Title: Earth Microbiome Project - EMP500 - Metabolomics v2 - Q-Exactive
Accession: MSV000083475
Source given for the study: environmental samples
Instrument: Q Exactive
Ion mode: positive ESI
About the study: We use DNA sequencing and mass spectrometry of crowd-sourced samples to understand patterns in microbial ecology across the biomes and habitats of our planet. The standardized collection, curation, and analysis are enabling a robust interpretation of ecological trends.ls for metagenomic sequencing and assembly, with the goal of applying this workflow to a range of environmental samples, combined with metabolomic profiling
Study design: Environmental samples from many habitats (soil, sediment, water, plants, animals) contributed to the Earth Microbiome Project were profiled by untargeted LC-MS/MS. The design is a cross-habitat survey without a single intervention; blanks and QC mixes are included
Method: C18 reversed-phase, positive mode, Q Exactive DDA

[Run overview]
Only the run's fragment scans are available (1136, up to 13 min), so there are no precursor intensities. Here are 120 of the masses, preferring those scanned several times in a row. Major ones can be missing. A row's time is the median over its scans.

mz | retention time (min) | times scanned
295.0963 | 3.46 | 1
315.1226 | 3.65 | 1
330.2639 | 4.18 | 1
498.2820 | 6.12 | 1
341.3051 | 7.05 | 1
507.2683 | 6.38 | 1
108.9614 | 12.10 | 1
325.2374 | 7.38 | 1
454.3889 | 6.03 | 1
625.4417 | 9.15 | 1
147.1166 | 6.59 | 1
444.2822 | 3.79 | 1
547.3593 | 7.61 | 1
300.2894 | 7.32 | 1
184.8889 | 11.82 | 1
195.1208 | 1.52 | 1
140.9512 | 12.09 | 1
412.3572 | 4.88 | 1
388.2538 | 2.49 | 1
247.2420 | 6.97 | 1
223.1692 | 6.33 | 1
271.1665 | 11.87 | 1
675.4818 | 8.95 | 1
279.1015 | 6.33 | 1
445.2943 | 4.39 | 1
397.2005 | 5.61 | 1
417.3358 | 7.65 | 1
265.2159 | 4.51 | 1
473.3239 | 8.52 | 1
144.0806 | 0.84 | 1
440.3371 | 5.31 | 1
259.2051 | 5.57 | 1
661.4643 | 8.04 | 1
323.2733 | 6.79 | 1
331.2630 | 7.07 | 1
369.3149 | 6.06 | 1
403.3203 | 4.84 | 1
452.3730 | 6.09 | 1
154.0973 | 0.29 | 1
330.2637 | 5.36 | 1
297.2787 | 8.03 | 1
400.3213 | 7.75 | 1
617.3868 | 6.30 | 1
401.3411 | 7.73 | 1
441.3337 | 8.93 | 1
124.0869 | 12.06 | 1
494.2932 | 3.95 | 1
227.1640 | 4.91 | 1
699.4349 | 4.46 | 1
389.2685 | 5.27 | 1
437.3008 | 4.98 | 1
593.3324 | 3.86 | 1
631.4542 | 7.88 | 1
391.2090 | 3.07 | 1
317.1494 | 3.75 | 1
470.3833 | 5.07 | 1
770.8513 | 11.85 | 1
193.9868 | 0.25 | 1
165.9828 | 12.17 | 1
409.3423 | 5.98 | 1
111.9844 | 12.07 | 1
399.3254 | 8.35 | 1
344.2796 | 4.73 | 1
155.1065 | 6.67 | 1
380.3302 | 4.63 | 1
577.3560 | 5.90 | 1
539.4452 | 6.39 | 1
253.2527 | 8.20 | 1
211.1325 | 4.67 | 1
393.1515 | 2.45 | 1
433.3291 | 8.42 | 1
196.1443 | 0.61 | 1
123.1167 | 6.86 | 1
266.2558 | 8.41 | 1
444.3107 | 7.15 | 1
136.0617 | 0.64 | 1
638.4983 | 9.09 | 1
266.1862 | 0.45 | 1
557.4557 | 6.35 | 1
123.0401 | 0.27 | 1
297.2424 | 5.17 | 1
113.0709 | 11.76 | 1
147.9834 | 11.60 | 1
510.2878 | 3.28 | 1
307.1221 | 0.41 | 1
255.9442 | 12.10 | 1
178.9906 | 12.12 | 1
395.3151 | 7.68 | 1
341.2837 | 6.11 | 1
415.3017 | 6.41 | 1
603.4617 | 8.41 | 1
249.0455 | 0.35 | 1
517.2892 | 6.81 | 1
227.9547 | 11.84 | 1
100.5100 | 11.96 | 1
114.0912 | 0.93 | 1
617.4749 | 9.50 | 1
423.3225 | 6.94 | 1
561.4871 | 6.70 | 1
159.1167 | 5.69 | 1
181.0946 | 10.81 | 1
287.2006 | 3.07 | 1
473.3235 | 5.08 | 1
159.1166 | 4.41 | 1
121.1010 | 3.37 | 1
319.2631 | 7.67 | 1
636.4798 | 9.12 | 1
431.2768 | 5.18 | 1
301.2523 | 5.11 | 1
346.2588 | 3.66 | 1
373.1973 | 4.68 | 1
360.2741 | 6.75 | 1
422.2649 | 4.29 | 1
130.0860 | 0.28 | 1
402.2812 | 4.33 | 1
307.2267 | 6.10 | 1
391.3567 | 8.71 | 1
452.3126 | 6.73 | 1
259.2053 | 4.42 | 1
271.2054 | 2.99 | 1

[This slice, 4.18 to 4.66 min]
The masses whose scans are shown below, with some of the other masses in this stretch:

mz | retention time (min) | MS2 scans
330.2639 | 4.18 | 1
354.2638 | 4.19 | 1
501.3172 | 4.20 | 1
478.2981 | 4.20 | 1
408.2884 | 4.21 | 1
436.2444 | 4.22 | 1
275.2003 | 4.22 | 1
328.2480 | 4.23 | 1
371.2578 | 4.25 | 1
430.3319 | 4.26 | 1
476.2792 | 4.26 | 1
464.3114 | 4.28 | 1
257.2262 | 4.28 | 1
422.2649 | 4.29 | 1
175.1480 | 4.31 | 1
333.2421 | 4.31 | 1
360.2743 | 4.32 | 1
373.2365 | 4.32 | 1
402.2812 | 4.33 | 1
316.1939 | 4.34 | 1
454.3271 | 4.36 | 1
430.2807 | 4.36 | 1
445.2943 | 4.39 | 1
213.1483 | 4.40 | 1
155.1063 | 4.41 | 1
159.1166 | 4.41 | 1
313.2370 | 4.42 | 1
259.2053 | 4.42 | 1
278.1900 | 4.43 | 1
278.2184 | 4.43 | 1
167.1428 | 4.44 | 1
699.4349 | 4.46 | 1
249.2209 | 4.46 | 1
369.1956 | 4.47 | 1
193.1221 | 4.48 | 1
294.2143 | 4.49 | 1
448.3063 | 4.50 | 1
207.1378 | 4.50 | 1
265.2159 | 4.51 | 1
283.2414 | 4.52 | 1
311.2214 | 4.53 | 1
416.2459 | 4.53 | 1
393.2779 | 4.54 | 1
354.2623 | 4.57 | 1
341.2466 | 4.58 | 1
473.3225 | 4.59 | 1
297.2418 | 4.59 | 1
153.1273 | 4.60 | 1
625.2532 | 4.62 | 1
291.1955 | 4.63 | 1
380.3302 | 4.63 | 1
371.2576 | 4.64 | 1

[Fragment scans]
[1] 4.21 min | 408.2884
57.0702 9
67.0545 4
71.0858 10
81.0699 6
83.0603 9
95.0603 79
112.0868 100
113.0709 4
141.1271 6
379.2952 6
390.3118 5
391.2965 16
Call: Fragments with one fitting formula: 141.1271 C9H17O+, 112.0868 C5H10N3+, 95.0603 C5H7N2+, 83.0603 C4H7N2+, 81.0699 C6H9+, 71.0858 C5H11+, 57.0702 C4H9+. Formula: undetermined. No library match.

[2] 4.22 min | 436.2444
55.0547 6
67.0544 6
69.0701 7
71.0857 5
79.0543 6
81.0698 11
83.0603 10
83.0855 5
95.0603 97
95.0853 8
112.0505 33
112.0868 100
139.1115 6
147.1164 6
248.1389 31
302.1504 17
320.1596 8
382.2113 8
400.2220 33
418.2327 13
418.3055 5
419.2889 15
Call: Best ion formula, uncertain: C22H34N3O6+. (p = 0.54).
Fragment ions: 418.2327 = C22H32N3O5+ loss of H2O; 400.2220 = C22H30N3O4+ loss of 2 H2O; 382.2113 = C22H28N3O3+ loss of 3 H2O; 320.1596 = C16H22N3O4+ loss of C6H12O2; 302.1504 = C16H20N3O3+ loss of C6H14O3; 248.1389 = C13H18N3O2+ loss of C9H16O4; 147.1164 = C11H15+; 139.1115 = C9H15O+; 112.0868 = C5H10N3+; 112.0505 = C4H6N3O+; 95.0853 = C7H11+; 95.0603 = C5H7N2+; 83.0855 = C6H11+; 83.0603 = C4H7N2+; 81.0698 = C6H9+; 79.0543 = C6H7+; 71.0857 = C5H11+; 69.0701 = C5H9+; 67.0544 = C5H7+; 55.0547 = C4H7+

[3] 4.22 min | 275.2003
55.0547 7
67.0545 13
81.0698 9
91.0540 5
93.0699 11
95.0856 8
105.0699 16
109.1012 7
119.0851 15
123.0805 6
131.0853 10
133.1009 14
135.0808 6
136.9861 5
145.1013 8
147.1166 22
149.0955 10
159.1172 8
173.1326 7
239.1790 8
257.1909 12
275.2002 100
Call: Ion formula C18H27O2+; adduct and structure open. (p = 1.00). Likely class: Fatty Acyls.
Fragment ions: 275.2002 = C18H27O2+ (precursor); 239.1790 = C18H23+ loss of 2 H2O; 173.1326 = C13H17+ loss of C5H10O2; 159.1172 = C12H15+ loss of C6H12O2; 149.0955 = C10H13O+ loss of C8H14O; 147.1166 = C11H15+ loss of C7H12O2; 145.1013 = C11H13+ loss of C7H14O2; 135.0808 = C9H11O+ loss of C9H16O; 133.1009 = C10H13+ loss of C8H14O2; 131.0853 = C10H11+ loss of C8H16O2; 123.0805 = C8H11O+ loss of C10H16O; 119.0851 = C9H11+ loss of C9H16O2; 109.1012 = C8H13+ loss of C10H14O2; 105.0699 = C8H9+ loss of C10H18O2; 95.0856 = C7H11+ loss of C11H16O2; 93.0699 = C7H9+ loss of C11H18O2; 91.0540 = C7H7+ loss of C11H20O2; 81.0698 = C6H9+ loss of C12H18O2; 67.0545 = C5H7+; 55.0547 = C4H7+

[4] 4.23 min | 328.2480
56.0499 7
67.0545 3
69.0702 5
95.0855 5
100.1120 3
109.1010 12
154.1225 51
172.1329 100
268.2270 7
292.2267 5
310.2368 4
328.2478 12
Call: Ion formula C18H34NO4+; adduct and structure open. (p = 0.99).
Fragment ions: 328.2478 = C18H34NO4+ (precursor); 292.2267 = C18H30NO2+ loss of 2 H2O; 268.2270 = C16H30NO2+ loss of C2H4O2; 172.1329 = C9H18NO2+ loss of C9H16O2; 154.1225 = C9H16NO+ loss of C9H18O3; 109.1010 = C8H13+; 95.0855 = C7H11+; 69.0702 = C5H9+; 56.0499 = C3H6N+

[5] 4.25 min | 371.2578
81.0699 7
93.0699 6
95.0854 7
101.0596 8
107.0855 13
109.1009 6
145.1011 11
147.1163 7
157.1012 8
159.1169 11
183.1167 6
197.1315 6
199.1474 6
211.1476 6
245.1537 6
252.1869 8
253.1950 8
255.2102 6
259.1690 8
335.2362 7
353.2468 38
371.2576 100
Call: Ion formula C24H35O3+; adduct and structure open. (p = 1.00). Likely class: Steroids and steroid derivatives.
Fragment ions: 371.2576 = C24H35O3+ (precursor); 353.2468 = C24H33O2+ loss of H2O; 335.2362 = C24H31O+ loss of 2 H2O; 259.1690 = C17H23O2+ loss of C7H12O; 255.2102 = C19H27+ loss of C5H8O3; 253.1950 = C19H25+ loss of C5H10O3; 252.1869 = C19H24+•; 245.1537 = C16H21O2+ loss of C8H14O; 211.1476 = C16H19+ loss of C8H16O3; 199.1474 = C15H19+ loss of C9H16O3; 197.1315 = C15H17+ loss of C9H18O3; 183.1167 = C14H15+ loss of C10H20O3; 159.1169 = C12H15+; 157.1012 = C12H13+; 147.1163 = C11H15+; 145.1011 = C11H13+; 109.1009 = C8H13+; 107.0855 = C8H11+; 101.0596 = C5H9O2+; 95.0854 = C7H11+; 93.0699 = C7H9+; 81.0699 = C6H9+

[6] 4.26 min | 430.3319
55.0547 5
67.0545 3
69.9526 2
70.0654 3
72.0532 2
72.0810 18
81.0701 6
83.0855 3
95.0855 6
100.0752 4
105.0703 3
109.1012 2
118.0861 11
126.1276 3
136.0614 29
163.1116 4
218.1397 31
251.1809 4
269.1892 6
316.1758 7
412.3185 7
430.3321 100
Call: Ion formula C27H44NO3+; adduct and structure open. A better scan would help confirm this.

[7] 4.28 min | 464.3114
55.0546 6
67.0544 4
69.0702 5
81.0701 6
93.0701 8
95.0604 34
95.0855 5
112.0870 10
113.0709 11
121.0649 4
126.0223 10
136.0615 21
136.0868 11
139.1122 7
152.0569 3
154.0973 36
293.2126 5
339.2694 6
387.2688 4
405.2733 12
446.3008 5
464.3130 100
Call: Losses from the precursor: H2O to 446.3008. Fragments with one fitting formula: 154.0973 C7H12N3O+, 136.0868 C7H10N3+, 136.0615 C5H6N5+, 121.0649 C8H9O+, 113.0709 C5H9N2O+, 112.0870 C5H10N3+, 95.0855 C7H11+, 95.0604 C5H7N2+, 93.0701 C7H9+, 81.0701 C6H9+, 69.0702 C5H9+, 67.0544 C5H7+, 55.0546 C4H7+. Possible markers: 136.0615 (protonated adenine). Formula: undetermined. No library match.

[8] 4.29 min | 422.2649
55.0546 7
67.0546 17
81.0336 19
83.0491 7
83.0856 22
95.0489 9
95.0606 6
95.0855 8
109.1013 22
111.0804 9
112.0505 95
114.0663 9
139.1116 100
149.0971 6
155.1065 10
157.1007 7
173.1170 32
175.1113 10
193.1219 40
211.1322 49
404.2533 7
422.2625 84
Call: Best formula C22H35N3O5 as [M+H]+; not identified further.
Fragment ions: 422.2625 = C22H36N3O5+ (precursor); 404.2533 = C22H34N3O4+ loss of H2O; 211.1322 = C12H19O3+; 193.1219 = C12H17O2+; 175.1113 = C12H15O+; 173.1170 = C9H17O3+; 157.1007 = C12H13+; 155.1065 = C9H15O2+; 139.1116 = C9H15O+; 114.0663 = C4H8N3O+; 112.0505 = C4H6N3O+; 111.0804 = C7H11O+; 109.1013 = C8H13+; 95.0855 = C7H11+; 95.0606 = C5H7N2+; 95.0489 = C6H7O+; 83.0856 = C6H11+; 83.0491 = C5H7O+; 81.0336 = C5H5O+; 67.0546 = C5H7+; 55.0546 = C4H7+

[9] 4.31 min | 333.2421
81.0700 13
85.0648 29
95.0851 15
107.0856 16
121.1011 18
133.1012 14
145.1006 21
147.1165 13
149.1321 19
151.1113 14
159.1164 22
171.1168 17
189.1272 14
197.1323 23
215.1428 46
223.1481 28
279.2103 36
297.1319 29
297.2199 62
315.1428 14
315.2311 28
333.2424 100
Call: Ion formula C21H33O3+; adduct and structure open. (p = 1.00). Likely class: Steroids and steroid derivatives.
Fragment ions: 333.2424 = C21H33O3+ (precursor); 315.2311 = C21H31O2+ loss of H2O; 279.2103 = C21H27+ loss of 3 H2O; 215.1428 = C15H19O+ loss of C6H14O2; 189.1272 = C13H17O+ loss of C8H16O2; 171.1168 = C13H15+ loss of C8H18O3; 159.1164 = C12H15+ loss of C9H18O3; 151.1113 = C10H15O+ loss of C11H18O2; 149.1321 = C11H17+ loss of C10H16O3; 147.1165 = C11H15+ loss of C10H18O3; 145.1006 = C11H13+ loss of C10H20O3; 133.1012 = C10H13+; 107.0856 = C8H11+; 95.0851 = C7H11+; 85.0648 = C5H9O+; 81.0700 = C6H9+

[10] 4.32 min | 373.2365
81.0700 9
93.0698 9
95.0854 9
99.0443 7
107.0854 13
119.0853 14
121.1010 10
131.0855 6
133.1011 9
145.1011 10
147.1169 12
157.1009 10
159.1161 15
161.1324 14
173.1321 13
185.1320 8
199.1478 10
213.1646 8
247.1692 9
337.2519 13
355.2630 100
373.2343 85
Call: Best ion formula, uncertain: C21H34NaO4+.

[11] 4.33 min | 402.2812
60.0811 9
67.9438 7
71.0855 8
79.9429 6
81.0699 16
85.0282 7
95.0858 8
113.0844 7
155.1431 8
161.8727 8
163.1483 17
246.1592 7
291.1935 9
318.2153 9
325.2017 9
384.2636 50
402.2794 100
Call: Fragments with one fitting formula: 163.1483 C12H19+, 155.1431 C10H19O+, 95.0858 C7H11+, 85.0282 C4H5O2+, 81.0699 C6H9+, 71.0855 C5H11+, 60.0811 C3H10N+. Formula: undetermined. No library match.

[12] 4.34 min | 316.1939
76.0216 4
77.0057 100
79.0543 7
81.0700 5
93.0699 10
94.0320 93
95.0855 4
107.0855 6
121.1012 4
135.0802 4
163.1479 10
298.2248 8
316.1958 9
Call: Ion formula C16H30NO3S+; adduct and structure open. (p = 0.92).
Fragment ions: 316.1958 = C16H30NO3S+ (precursor); 163.1479 = C12H19+ loss of C4H11NO3S; 107.0855 = C8H11+; 95.0855 = C7H11+; 94.0320 = C2H8NOS+; 93.0699 = C7H9+; 81.0700 = C6H9+; 79.0543 = C6H7+; 77.0057 = C2H5OS+; 76.0216 = C2H6NS+

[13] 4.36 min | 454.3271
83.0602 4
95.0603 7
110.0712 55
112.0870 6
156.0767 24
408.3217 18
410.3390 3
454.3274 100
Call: Ion C24H44N3O5+, likely [M+H]+ of C24H43N3O5; structure open. (p = 0.72).
Fragment ions: 454.3274 = C24H44N3O5+ (precursor); 408.3217 = C23H42N3O3+ loss of CH2O2; 156.0767 = C6H10N3O2+; 112.0870 = C5H10N3+; 110.0712 = C5H8N3+; 95.0603 = C5H7N2+; 83.0602 = C4H7N2+

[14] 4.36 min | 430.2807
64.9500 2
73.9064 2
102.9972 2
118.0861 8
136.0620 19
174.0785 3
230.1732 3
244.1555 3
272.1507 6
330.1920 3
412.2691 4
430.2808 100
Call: Losses from the precursor: H2O to 412.2691. Formula candidates: C23H36N5O3+ 0.77. If right, neutral C23H35N5O3, [M+H]+. Under C23H36N5O3+: assigned ions: 330.1920 C17H24N5O2+, 272.1507 C14H18N5O+, 244.1555 C13H18N5+, 136.0620 C5H6N5+, 118.0861 C5H12NO2+. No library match.

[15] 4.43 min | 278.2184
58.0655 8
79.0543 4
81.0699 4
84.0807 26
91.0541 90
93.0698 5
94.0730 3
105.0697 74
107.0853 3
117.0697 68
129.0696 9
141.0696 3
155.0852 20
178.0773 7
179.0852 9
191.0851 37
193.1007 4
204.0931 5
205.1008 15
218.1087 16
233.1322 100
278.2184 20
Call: Fragments with one fitting formula: 84.0807 C5H10N+, 58.0655 C3H8N+. Possible markers: 84.0807 (lysine or pipecolate immonium). Formula: undetermined. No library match.

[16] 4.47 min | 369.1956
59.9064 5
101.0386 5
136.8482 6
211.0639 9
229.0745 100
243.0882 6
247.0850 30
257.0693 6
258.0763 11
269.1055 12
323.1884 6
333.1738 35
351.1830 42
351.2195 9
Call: Likely metal adduct ion. (p = 0.60)

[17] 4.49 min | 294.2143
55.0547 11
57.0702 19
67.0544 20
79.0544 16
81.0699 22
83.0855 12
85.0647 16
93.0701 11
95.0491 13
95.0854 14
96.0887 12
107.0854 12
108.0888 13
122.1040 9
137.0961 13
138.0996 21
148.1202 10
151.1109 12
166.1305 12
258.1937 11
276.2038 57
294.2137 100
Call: Ion formula C18H29O3+; adduct and structure open. (p = 0.98) Likely class: Fatty Acyls. The selected precursor is its M+1 isotope peak.

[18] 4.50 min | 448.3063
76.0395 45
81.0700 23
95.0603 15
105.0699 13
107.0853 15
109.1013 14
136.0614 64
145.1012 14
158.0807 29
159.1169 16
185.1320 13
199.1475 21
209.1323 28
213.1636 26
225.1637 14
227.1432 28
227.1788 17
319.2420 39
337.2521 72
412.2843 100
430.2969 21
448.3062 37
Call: Tentatively glycocholic acid, CC(CCC(=O)NCC(=O)O)C1CCC2C3C(O)CC4CC(O)CCC4(C)C3CC(O)C12C (C26H43NO6, [M+H-H2O]+). (p = 0.59). Likely class: Steroids and steroid derivatives.
Candidates for C26H43NO6 [M+H-H2O]+, with the chance of each: glycocholic acid, CC(CCC(=O)NCC(=O)O)C1CCC2C3C(O)CC4CC(O)CCC4(C)C3CC(O)C12C, p=59%; CC(CCC(=O)NCC(=O)O)C1CCC2C3(O)CCC4CC(O)CCC4(C)C3CC(O)C12C, p=5%; none of these, p=36%
Fragment ions: 448.3062 = C26H42NO5+ (precursor); 412.2843 = C26H38NO3+ loss of 2 H2O; 337.2521 = C24H33O+; 319.2420 = C24H31+; 227.1788 = C17H23+; 227.1432 = C16H19O+; 225.1637 = C17H21+; 213.1636 = C16H21+; 209.1323 = C16H17+; 199.1475 = C15H19+; 185.1320 = C14H17+; 159.1169 = C12H15+; 158.0807 = C7H12NO3+; 145.1012 = C11H13+; 109.1013 = C8H13+; 107.0853 = C8H11+; 105.0699 = C8H9+; 81.0700 = C6H9+; 76.0395 = C2H6NO2+

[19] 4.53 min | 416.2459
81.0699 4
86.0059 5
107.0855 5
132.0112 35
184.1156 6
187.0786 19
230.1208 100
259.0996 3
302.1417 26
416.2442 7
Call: Formula candidates: C21H38NO5S+ 0.80. If right, neutral C21H37NO5S, [M+H]+. Under C21H38NO5S+: fragments: 302.1417 C14H24NO4S+, 230.1208 C11H20NO2S+, 187.0786 C9H15O2S+, 184.1156 C10H18NS+, 132.0112 C4H6NO2S+, 107.0855 C8H11+, 86.0059 C3H4NS+. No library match.

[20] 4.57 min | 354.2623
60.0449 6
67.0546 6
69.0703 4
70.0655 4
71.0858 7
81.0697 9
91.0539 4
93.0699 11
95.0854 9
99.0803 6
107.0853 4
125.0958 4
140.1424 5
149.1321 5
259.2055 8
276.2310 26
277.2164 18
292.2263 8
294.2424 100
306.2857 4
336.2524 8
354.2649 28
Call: Best ion formula, uncertain: C20H36NO4+. A better scan would help confirm this. (p = 0.67).
Fragment ions: 354.2649 = C20H36NO4+ (precursor); 336.2524 = C20H34NO3+ loss of H2O; 294.2424 = C18H32NO2+ loss of C2H4O2; 292.2263 = C18H30NO2+ loss of C2H6O2; 277.2164 = C18H29O2+ loss of C2H7NO2; 259.2055 = C18H27O+; 149.1321 = C11H17+; 140.1424 = C9H18N+; 125.0958 = C8H13O+; 107.0853 = C8H11+; 99.0803 = C6H11O+; 95.0854 = C7H11+; 93.0699 = C7H9+; 81.0697 = C6H9+; 71.0858 = C5H11+; 69.0703 = C5H9+; 67.0546 = C5H7+; 60.0449 = C2H6NO+

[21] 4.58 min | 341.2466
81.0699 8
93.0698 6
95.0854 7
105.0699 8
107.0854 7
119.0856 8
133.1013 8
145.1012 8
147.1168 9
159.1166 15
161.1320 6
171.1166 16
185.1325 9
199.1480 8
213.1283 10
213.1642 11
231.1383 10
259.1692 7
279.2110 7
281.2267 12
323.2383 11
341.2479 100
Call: Ion C23H33O2+, likely [M+H-2H2O]+ of C23H36O4; structure open. (p = 0.84). Likely class: Steroids and steroid derivatives.
Candidates for C23H36O4 [M+H-2H2O]+, with the chance of each: CC(CC(=O)O)C1CCC2C3C=CC4CC(O)CCC4(C)C3CC(O)C12C, p=8%; CC(CC(=O)O)C1C=CC2C3C(O)CC4CC(O)CCC4(C)C3CCC12C (in silico), p=3%; none of these, p=89%
Fragment ions: 341.2479 = C23H33O2+ (precursor); 281.2267 = C21H29+ loss of C2H4O2; 279.2110 = C21H27+ loss of C2H6O2; 259.1692 = C17H23O2+ loss of C6H10; 231.1383 = C15H19O2+ loss of C8H14; 213.1642 = C16H21+ loss of C7H12O2; 199.1480 = C15H19+ loss of C8H14O2; 185.1325 = C14H17+ loss of C9H16O2; 171.1166 = C13H15+ loss of C10H18O2; 161.1320 = C12H17+ loss of C11H16O2; 159.1166 = C12H15+ loss of C11H18O2; 147.1168 = C11H15+ loss of C12H18O2; 145.1012 = C11H13+ loss of C12H20O2; 133.1013 = C10H13+; 119.0856 = C9H11+; 107.0854 = C8H11+; 105.0699 = C8H9+; 95.0854 = C7H11+; 93.0698 = C7H9+; 81.0699 = C6H9+

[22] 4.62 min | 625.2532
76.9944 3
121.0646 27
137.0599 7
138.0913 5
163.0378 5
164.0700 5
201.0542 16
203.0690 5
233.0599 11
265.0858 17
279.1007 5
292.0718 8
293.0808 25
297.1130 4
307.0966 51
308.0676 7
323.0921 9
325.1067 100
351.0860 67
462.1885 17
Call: [M+H]+ of C36H36N2O8; probably Grossamide or its isomer, COc1cc(C2Oc3c(OC)cc(C=CC(=O)NCCc4ccc(O)cc4)cc3C2C(=O)NCCc2ccc(O)cc2)ccc1O or a near isomer. (p = 0.85). Likely class: 2-arylbenzofuran flavonoids.
Candidates for C36H36N2O8 [M+H]+, with the chance of each: Grossamide or its isomer, COc1cc(C2Oc3c(OC)cc(C=CC(=O)NCCc4ccc(O)cc4)cc3C2C(=O)NCCc2ccc(O)cc2)ccc1O, p=36%; COc1cc(C=C(C(=O)NCCc2ccc(O)cc2)C(=Cc2ccc(O)c(OC)c2)C(=O)NCCc2ccc(O)cc2)ccc1O, p=5%; COc1cc(O)cc(C2Oc3c(OC)cc(C=CC(=O)NCCc4ccc(O)cc4)cc3C2C(=O)NCCc2ccc(O)cc2)c1, p=3%; none of these, p=56%
Fragment ions: 351.0860 = C20H15O6+; 325.1067 = C19H17O5+; 323.0921 = C19H15O5+; 307.0966 = C19H15O4+; 293.0808 = C18H13O4+; 279.1007 = C18H15O3+; 265.0858 = C17H13O3+; 233.0599 = C16H9O2+; 201.0542 = C12H9O3+; 164.0700 = C9H10NO2+; 138.0913 = C8H12NO+; 137.0599 = C8H9O2+; 121.0646 = C8H9O+

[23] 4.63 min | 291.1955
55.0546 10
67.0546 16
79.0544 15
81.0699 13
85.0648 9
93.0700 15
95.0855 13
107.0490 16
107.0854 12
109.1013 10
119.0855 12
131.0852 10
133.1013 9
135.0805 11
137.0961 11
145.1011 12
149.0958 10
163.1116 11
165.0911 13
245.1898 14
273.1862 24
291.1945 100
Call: Ion formula C18H27O3+; adduct and structure open. (p = 1.00).
Fragment ions: 291.1945 = C18H27O3+ (precursor); 245.1898 = C17H25O+ loss of CH2O2; 165.0911 = C10H13O2+ loss of C8H14O; 163.1116 = C11H15O+ loss of C7H12O2; 149.0958 = C10H13O+ loss of C8H14O2; 145.1011 = C11H13+ loss of C7H14O3; 137.0961 = C9H13O+ loss of C9H14O2; 135.0805 = C9H11O+ loss of C9H16O2; 133.1013 = C10H13+ loss of C8H14O3; 131.0852 = C10H11+ loss of C8H16O3; 119.0855 = C9H11+ loss of C9H16O3; 109.1013 = C8H13+ loss of C10H14O3; 107.0854 = C8H11+ loss of C10H16O3; 107.0490 = C7H7O+ loss of C11H20O2; 95.0855 = C7H11+ loss of C11H16O3; 93.0700 = C7H9+ loss of C11H18O3; 85.0648 = C5H9O+; 81.0699 = C6H9+; 79.0544 = C6H7+; 67.0546 = C5H7+; 55.0546 = C4H7+

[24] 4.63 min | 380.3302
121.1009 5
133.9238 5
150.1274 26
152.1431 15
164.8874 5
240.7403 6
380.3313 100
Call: Best ion formula, uncertain: C27H42N+. Possibly formed in the source. (p = 0.53).
Fragment ions: 380.3313 = C27H42N+ (precursor); 152.1431 = C10H18N+; 150.1274 = C10H16N+

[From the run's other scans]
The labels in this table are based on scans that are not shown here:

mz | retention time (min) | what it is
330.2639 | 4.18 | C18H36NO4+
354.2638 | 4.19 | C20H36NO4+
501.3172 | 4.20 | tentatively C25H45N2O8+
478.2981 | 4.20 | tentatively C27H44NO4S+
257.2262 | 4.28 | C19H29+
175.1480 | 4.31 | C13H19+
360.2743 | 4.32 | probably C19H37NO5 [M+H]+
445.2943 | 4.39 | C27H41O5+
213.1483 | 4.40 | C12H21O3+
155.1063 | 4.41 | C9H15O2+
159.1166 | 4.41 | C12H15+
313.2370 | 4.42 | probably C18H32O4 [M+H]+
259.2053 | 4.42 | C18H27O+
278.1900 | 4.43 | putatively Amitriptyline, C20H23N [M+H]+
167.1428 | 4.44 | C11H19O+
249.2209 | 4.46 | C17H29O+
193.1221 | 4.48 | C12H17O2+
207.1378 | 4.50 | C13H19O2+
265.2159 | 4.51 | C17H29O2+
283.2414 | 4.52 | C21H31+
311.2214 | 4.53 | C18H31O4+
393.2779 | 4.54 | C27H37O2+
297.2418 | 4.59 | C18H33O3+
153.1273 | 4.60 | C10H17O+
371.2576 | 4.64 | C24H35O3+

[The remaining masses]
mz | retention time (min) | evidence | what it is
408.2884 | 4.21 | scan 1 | unassigned
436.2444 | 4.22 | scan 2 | tentatively C22H34N3O6+
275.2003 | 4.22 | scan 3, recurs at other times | C18H27O2+ (perhaps background, or a peak's tail)
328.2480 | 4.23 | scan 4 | C18H34NO4+
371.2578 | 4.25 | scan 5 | C24H35O3+
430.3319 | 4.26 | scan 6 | probably C27H44NO3+
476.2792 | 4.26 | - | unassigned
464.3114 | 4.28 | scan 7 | unassigned
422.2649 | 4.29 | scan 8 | probably C22H35N3O5 [M+H]+
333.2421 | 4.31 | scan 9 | C21H33O3+
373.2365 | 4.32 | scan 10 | tentatively C21H34NaO4+
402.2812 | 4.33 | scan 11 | unassigned
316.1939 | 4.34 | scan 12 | C16H30NO3S+
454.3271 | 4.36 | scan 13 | probably C24H43N3O5 [M+H]+
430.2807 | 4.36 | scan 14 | unassigned
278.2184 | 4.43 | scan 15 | unassigned
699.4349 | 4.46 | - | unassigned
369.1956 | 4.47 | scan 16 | probably a metal adduct ion
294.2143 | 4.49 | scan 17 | perhaps an isotope peak of C18H29O3+
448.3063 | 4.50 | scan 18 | tentatively glycocholic acid, C26H43NO6 [M+H-H2O]+
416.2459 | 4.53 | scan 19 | unassigned
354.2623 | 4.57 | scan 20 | tentatively C20H36NO4+
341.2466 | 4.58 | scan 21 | probably C23H36O4 [M+H-2H2O]+
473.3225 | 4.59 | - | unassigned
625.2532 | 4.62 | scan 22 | likely Grossamide or its isomer, C36H36N2O8 [M+H]+
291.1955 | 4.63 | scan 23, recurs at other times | C18H27O3+ (perhaps background, or a peak's tail)
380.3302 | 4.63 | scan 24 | tentatively C27H42N+